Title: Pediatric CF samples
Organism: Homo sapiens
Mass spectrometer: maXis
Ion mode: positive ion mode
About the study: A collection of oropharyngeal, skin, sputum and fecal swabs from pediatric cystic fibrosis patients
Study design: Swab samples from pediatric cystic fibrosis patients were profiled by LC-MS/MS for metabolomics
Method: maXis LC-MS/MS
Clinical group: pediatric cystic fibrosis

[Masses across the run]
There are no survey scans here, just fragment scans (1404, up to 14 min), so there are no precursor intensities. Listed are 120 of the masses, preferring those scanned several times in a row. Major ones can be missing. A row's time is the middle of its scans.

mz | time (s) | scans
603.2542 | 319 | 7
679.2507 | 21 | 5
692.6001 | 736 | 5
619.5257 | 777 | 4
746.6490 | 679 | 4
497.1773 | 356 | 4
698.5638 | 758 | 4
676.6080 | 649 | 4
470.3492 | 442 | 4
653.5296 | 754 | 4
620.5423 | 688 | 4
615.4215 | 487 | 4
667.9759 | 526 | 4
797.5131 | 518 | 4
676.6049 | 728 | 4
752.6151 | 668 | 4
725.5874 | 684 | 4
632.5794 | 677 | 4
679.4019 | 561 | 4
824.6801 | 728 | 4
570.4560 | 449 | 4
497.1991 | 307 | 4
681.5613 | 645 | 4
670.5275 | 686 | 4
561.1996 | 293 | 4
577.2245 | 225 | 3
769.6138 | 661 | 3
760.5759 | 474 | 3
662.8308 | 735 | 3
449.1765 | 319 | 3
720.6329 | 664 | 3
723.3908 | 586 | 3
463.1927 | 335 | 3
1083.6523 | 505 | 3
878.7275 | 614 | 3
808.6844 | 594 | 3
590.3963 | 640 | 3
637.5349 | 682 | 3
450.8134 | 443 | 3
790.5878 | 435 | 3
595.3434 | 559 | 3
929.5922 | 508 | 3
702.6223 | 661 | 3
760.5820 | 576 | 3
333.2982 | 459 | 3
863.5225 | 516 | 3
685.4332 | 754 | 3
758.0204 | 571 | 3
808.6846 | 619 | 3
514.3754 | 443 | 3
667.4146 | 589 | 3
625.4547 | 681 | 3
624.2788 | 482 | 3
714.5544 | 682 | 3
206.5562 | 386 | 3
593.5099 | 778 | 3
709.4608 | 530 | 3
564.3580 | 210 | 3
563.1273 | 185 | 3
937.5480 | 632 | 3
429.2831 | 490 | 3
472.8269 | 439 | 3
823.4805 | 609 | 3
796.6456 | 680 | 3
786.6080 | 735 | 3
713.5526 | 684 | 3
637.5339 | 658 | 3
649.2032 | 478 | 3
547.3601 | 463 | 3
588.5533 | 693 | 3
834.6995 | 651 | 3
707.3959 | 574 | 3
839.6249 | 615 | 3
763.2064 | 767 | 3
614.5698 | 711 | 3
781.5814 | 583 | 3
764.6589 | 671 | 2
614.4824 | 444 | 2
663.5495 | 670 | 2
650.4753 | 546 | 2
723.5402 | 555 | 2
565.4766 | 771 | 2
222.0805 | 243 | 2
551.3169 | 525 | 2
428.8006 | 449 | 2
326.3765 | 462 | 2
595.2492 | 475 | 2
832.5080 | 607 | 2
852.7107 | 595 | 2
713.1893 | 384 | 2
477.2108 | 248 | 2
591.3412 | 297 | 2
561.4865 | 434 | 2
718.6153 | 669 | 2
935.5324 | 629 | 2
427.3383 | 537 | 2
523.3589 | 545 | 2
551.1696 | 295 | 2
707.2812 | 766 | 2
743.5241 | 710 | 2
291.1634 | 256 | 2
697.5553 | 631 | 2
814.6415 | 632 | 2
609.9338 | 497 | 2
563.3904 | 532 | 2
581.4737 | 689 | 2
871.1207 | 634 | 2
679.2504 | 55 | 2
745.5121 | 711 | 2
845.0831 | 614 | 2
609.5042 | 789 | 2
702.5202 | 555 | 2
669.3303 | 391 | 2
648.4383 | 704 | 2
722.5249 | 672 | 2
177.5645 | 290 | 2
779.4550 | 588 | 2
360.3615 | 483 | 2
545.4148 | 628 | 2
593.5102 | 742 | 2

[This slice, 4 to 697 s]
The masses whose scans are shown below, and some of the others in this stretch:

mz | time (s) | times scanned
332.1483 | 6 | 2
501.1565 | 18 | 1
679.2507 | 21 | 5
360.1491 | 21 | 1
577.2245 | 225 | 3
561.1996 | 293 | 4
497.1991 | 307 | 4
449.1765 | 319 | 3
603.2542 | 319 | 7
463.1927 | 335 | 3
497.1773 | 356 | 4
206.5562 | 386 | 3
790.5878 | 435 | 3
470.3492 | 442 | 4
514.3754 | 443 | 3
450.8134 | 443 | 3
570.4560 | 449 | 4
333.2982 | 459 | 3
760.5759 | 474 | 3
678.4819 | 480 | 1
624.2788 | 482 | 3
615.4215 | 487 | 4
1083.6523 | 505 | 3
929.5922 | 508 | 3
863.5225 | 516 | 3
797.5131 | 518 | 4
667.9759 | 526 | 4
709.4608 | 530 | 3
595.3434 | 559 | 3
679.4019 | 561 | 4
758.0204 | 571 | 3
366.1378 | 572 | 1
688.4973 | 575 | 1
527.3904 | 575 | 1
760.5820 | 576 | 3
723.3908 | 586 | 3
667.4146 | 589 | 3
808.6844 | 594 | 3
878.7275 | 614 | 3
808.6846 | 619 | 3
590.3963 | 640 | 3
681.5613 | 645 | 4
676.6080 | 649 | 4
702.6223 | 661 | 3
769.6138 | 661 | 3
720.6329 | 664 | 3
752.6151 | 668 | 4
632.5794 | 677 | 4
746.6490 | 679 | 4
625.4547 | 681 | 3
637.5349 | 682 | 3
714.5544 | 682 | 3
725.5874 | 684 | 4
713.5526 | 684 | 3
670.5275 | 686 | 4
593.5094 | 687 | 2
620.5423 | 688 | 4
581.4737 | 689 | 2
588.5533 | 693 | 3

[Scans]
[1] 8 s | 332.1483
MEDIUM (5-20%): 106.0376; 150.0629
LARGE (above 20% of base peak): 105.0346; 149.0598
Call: C18H18O5, seen as [M+NH4]+; assigned to Diethylene glycol dibenzoate, O=C(OCCOCCOC(=O)c1ccccc1)c1ccccc1. This scan alone may not settle the call. Confidence 0.91.
Peaks: 149.0598 C9H9O2+
Ranked candidates for C18H18O5 [M+NH4]+: Diethylene glycol dibenzoate, O=C(OCCOCCOC(=O)c1ccccc1)c1ccccc1, p=91%; other, p=9%

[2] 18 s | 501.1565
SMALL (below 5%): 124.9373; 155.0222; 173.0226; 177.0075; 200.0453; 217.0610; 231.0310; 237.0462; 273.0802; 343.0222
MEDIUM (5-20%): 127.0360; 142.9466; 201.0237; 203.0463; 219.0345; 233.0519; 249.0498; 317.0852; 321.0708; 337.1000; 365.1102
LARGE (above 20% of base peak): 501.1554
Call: Tentative composition C20H30NaO13+. This scan alone may not settle the call. Confidence 0.73.
Peaks: 127.0360 C4H8NaO3+; 200.0453 C12H8O3+•; 273.0802 C8H17O10+; 317.0852 C13H17O9+; 501.1554 C20H30NaO13+ precursor

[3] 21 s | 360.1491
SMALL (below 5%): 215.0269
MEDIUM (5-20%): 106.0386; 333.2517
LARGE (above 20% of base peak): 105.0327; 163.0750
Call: Likely formula C12H22O11 ([M+NH4]+, ion C12H26NO11+). This scan alone may not settle the call. Confidence 0.91.
Peaks: 105.0327 C7H5O+; 163.0750 C10H11O2+

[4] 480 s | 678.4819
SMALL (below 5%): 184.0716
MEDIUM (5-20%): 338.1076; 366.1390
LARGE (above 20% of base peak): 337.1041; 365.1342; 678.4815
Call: Ranked ion formulas (unconfirmed): C41H64N3O5+, score 0.08.

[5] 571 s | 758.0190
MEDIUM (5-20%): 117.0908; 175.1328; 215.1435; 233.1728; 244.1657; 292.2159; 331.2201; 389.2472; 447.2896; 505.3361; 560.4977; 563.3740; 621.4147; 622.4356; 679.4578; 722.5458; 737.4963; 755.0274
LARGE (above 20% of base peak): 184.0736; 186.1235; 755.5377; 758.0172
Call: By mass alone: 117.0908 C6H13O2+.

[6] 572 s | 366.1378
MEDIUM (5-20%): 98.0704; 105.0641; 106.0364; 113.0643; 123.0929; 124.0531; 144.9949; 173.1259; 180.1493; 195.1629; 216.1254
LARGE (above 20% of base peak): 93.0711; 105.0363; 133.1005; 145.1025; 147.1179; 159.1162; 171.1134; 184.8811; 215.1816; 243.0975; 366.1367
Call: By mass alone: 159.1162 C12H15+, 133.1005 C10H13+, 98.0704 C4H8N3+.

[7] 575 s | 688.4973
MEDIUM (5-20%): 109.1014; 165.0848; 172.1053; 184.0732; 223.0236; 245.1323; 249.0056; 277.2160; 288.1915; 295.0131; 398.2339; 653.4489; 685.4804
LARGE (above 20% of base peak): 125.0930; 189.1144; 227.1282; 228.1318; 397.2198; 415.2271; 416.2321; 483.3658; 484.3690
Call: Ion formula C37H70NO10+; adduct and structure open. This scan alone may not settle the call.

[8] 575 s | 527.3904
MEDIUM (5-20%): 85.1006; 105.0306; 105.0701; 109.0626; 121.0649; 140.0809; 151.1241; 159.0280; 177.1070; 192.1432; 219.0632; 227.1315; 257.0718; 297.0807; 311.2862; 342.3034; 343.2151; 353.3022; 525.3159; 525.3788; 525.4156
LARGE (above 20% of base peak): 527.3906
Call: Tentative composition C28H56NaO7+. Another ion of the same compound would help confirm this.

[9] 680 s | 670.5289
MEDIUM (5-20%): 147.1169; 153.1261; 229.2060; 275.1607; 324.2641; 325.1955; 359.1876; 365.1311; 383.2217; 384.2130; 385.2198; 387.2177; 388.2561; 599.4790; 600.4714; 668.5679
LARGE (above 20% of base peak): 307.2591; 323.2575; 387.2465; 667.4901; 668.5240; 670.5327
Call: By mass alone: 147.1169 C11H15+.

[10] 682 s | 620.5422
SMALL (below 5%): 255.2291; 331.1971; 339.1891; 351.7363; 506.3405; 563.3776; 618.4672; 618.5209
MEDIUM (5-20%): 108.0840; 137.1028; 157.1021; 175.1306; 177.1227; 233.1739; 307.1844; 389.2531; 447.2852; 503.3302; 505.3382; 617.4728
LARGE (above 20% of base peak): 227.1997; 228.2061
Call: [M+NH4]+ of C35H70O7; a weak lead is CCCCCCCCCCCCCOCCOCCOCCOCCOCCOC(=O)CCCCCCCCCCC or something close to it. This scan alone may not settle the call. Confidence 0.52.
Peaks: 227.1997 C14H27O2+; 233.1739 C12H25O4+

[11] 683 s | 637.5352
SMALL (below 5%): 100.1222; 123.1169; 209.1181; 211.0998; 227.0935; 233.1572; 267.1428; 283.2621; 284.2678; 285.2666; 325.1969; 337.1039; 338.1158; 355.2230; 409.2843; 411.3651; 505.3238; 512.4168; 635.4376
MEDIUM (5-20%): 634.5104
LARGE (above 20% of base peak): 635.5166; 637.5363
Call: Tentative composition C39H73O6+. This scan alone may not settle the call.

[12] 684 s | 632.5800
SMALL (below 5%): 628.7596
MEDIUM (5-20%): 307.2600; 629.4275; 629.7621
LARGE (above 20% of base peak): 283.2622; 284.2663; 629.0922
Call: Tentative composition C37H78NO6+. Confidence 0.62.
Peaks: 283.2622 C18H35O2+
Ranked candidates for C37H74O6 [M+NH4]+: CCCCCCCCCCCCCCCC(=O)OCCOCCOCCOCCOCCCCCCCCCCCCC, p=49%; other, p=51%

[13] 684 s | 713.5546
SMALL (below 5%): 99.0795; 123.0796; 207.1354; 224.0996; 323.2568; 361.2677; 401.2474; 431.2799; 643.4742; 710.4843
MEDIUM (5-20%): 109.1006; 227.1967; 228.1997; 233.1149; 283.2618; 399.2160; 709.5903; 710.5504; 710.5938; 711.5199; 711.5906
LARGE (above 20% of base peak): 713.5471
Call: By mass alone: 109.1006 C8H13+.

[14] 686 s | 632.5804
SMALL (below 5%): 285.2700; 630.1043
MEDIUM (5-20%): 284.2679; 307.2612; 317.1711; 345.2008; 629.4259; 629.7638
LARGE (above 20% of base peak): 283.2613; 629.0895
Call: Tentative composition C37H78NO6+. Confidence 0.62.
Peaks: 283.2613 C18H35O2+; 307.2612 C20H35O2+
Ranked candidates for C37H74O6 [M+NH4]+: CCCCCCCCCCCCCCCC(=O)OCCOCCOCCOCCOCCCCCCCCCCCCC, p=49%; other, p=51%

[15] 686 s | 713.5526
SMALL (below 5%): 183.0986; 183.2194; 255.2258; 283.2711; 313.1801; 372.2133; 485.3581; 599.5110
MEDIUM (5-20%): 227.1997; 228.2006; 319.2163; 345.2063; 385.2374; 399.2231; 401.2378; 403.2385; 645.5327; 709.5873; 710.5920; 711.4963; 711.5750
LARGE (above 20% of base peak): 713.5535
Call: Unassigned.

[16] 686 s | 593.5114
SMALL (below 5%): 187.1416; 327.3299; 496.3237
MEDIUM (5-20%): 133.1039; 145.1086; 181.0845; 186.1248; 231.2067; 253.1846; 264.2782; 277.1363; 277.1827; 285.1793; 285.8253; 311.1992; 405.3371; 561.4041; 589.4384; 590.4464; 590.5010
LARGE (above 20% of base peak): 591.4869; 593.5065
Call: Tentative composition C35H70NaO5+. Another ion of the same compound would help confirm this.

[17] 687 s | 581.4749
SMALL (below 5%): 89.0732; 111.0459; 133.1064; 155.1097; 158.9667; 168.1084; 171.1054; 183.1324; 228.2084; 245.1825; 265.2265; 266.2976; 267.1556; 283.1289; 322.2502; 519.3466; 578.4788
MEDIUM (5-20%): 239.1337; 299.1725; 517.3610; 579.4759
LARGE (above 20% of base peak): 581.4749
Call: Tentative composition C33H66NaO6+. Another ion of the same compound would help confirm this.

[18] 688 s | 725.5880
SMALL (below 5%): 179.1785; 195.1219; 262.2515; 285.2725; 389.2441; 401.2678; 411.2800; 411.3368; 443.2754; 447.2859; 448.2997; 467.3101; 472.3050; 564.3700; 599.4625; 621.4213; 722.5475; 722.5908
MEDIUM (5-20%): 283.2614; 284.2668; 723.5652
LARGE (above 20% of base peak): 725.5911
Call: Tentative composition C41H82NaO8+. Another ion of the same compound would help confirm this.

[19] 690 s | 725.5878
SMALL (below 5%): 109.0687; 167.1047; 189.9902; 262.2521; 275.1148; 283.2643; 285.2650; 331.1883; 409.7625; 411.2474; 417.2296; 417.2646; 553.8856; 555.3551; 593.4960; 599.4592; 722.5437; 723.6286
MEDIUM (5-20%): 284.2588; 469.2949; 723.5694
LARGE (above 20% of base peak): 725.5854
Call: Tentative composition C41H82NaO8+. Another ion of the same compound would help confirm this.

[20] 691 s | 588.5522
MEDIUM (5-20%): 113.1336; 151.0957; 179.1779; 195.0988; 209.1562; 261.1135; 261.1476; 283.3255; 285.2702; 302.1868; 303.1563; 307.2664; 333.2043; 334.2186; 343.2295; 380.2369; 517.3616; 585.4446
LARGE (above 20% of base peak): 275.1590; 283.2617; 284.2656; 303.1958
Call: Tentative composition C35H74NO5+. This scan alone may not settle the call.

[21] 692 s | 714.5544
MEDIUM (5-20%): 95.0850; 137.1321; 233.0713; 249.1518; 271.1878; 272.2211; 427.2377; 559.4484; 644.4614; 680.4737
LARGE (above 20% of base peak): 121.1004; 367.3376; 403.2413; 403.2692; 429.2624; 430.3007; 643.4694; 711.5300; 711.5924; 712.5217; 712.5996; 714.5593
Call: By mass alone: 137.1321 C10H17+, 121.1004 C9H13+, 95.0850 C7H11+.

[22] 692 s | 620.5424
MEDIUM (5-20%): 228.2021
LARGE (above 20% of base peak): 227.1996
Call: [M+NH4]+ of C35H70O7; a weak lead is CCCCCCCCCCCCCOCCOCCOCCOCCOCCOC(=O)CCCCCCCCCCC or something close to it. Confidence 0.58.
Peaks: 227.1996 C14H27O2+

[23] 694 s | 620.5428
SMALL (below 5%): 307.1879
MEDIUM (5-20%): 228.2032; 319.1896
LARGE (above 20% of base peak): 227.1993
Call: [M+NH4]+ of C35H70O7; a weak lead is CCCCCCCCCCCCCOCCOCCOCCOCCOCCOC(=O)CCCCCCCCCCC or something close to it. Confidence 0.58.
Peaks: 227.1993 C14H27O2+

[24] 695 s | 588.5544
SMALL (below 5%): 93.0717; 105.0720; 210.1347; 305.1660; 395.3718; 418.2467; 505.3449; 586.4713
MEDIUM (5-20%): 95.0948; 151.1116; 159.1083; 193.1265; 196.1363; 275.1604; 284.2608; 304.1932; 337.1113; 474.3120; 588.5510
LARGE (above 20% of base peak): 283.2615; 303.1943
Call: Likely formula C35H70O5 ([M+NH4]+, ion C35H74NO5+). This scan alone may not settle the call. Confidence 0.83.
Peaks: 151.1116 C10H15O+; 283.2615 C18H35O2+; 588.5510 C35H74NO5+ precursor
Ranked candidates for C35H70O5 [M+NH4]+: 2-[2-(2-tridecoxyethoxy)ethoxy]ethyl hexadecanoate, CCCCCCCCCCCCCCCC(=O)OCCOCCOCCOCCCCCCCCCCCCC, p=42%; other, p=58%

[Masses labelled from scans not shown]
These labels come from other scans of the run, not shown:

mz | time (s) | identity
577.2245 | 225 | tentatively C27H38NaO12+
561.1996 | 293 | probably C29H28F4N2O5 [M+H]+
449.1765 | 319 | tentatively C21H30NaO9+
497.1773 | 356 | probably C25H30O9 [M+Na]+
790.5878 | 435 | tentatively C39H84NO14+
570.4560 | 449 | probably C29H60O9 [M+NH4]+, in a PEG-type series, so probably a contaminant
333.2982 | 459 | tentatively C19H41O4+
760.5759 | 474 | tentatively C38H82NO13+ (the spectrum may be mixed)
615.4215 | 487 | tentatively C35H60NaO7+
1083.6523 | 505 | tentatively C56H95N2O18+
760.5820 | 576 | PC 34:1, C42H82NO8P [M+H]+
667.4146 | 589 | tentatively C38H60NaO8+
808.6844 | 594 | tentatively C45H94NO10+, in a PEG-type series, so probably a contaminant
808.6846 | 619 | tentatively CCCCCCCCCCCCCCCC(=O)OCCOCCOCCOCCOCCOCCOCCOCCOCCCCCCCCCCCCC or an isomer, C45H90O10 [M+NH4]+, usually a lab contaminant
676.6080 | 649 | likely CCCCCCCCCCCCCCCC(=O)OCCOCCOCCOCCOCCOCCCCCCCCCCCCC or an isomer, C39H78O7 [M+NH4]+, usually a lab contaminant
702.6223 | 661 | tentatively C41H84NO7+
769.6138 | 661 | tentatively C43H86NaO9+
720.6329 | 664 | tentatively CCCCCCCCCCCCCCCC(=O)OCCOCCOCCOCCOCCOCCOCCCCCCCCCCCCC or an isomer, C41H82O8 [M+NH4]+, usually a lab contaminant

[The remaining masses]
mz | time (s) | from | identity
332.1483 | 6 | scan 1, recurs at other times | likely Diethylene glycol dibenzoate, C18H18O5 [M+NH4]+, usually a lab contaminant (perhaps background, or a peak's tail)
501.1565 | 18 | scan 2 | tentatively C20H30NaO13+
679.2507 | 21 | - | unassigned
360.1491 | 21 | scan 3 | probably C12H22O11 [M+NH4]+
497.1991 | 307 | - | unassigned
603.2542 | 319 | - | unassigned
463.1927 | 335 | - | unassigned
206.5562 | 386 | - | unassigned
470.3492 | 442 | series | likely an ethoxylated polymer, one of a series 44.026 Da apart in neutral mass
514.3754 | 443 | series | likely an ethoxylated polymer, one of a series 44.026 Da apart in neutral mass
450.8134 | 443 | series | likely an ethoxylated polymer, one of a series 44.026 Da apart in neutral mass
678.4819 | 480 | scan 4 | unassigned
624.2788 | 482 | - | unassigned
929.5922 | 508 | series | likely an ethoxylated polymer, one of a series 44.026 Da apart in neutral mass
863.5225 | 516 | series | likely an ethoxylated polymer, one of a series 44.026 Da apart in neutral mass
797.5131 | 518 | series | likely an ethoxylated polymer, one of a series 44.026 Da apart in neutral mass
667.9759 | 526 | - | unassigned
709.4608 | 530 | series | likely an ethoxylated polymer, one of a series 44.026 Da apart in neutral mass
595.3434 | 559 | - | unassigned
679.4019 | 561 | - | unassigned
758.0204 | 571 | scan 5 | unassigned
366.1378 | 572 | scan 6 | unassigned
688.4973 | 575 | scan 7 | probably C37H70NO10+
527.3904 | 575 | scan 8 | tentatively C28H56NaO7+
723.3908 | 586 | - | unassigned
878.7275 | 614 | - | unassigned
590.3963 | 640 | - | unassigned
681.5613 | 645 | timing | probably [M+Na]+ of the molecule that gives 676.6080 (C39H78O7), usually a lab contaminant
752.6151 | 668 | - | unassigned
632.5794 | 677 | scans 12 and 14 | tentatively C37H78NO6+, in a PEG-type series, so probably a contaminant
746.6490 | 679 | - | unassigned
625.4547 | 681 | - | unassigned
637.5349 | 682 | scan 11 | tentatively C39H73O6+
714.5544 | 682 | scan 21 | unassigned
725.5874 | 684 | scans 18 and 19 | tentatively C41H82NaO8+
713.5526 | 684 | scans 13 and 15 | unassigned
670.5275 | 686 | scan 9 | unassigned
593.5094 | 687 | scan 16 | tentatively C35H70NaO5+
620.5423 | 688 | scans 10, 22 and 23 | tentatively CCCCCCCCCCCCCOCCOCCOCCOCCOCCOC(=O)CCCCCCCCCCC or an isomer, C35H70O7 [M+NH4]+, usually a lab contaminant
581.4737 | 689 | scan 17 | tentatively C33H66NaO6+
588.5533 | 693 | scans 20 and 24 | probably C35H70O5 [M+NH4]+, in a PEG-type series, so probably a contaminant

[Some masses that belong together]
- At 649 s, 2 masses probably come from one molecule, likely CCCCCCCCCCCCCCCC(=O)OCCOCCOCCOCCOCCOCCCCCCCCCCCCC or an isomer (C39H78O7), usually a lab contaminant: 676.6080 [M+NH4]+ and 681.5613 [M+Na]+.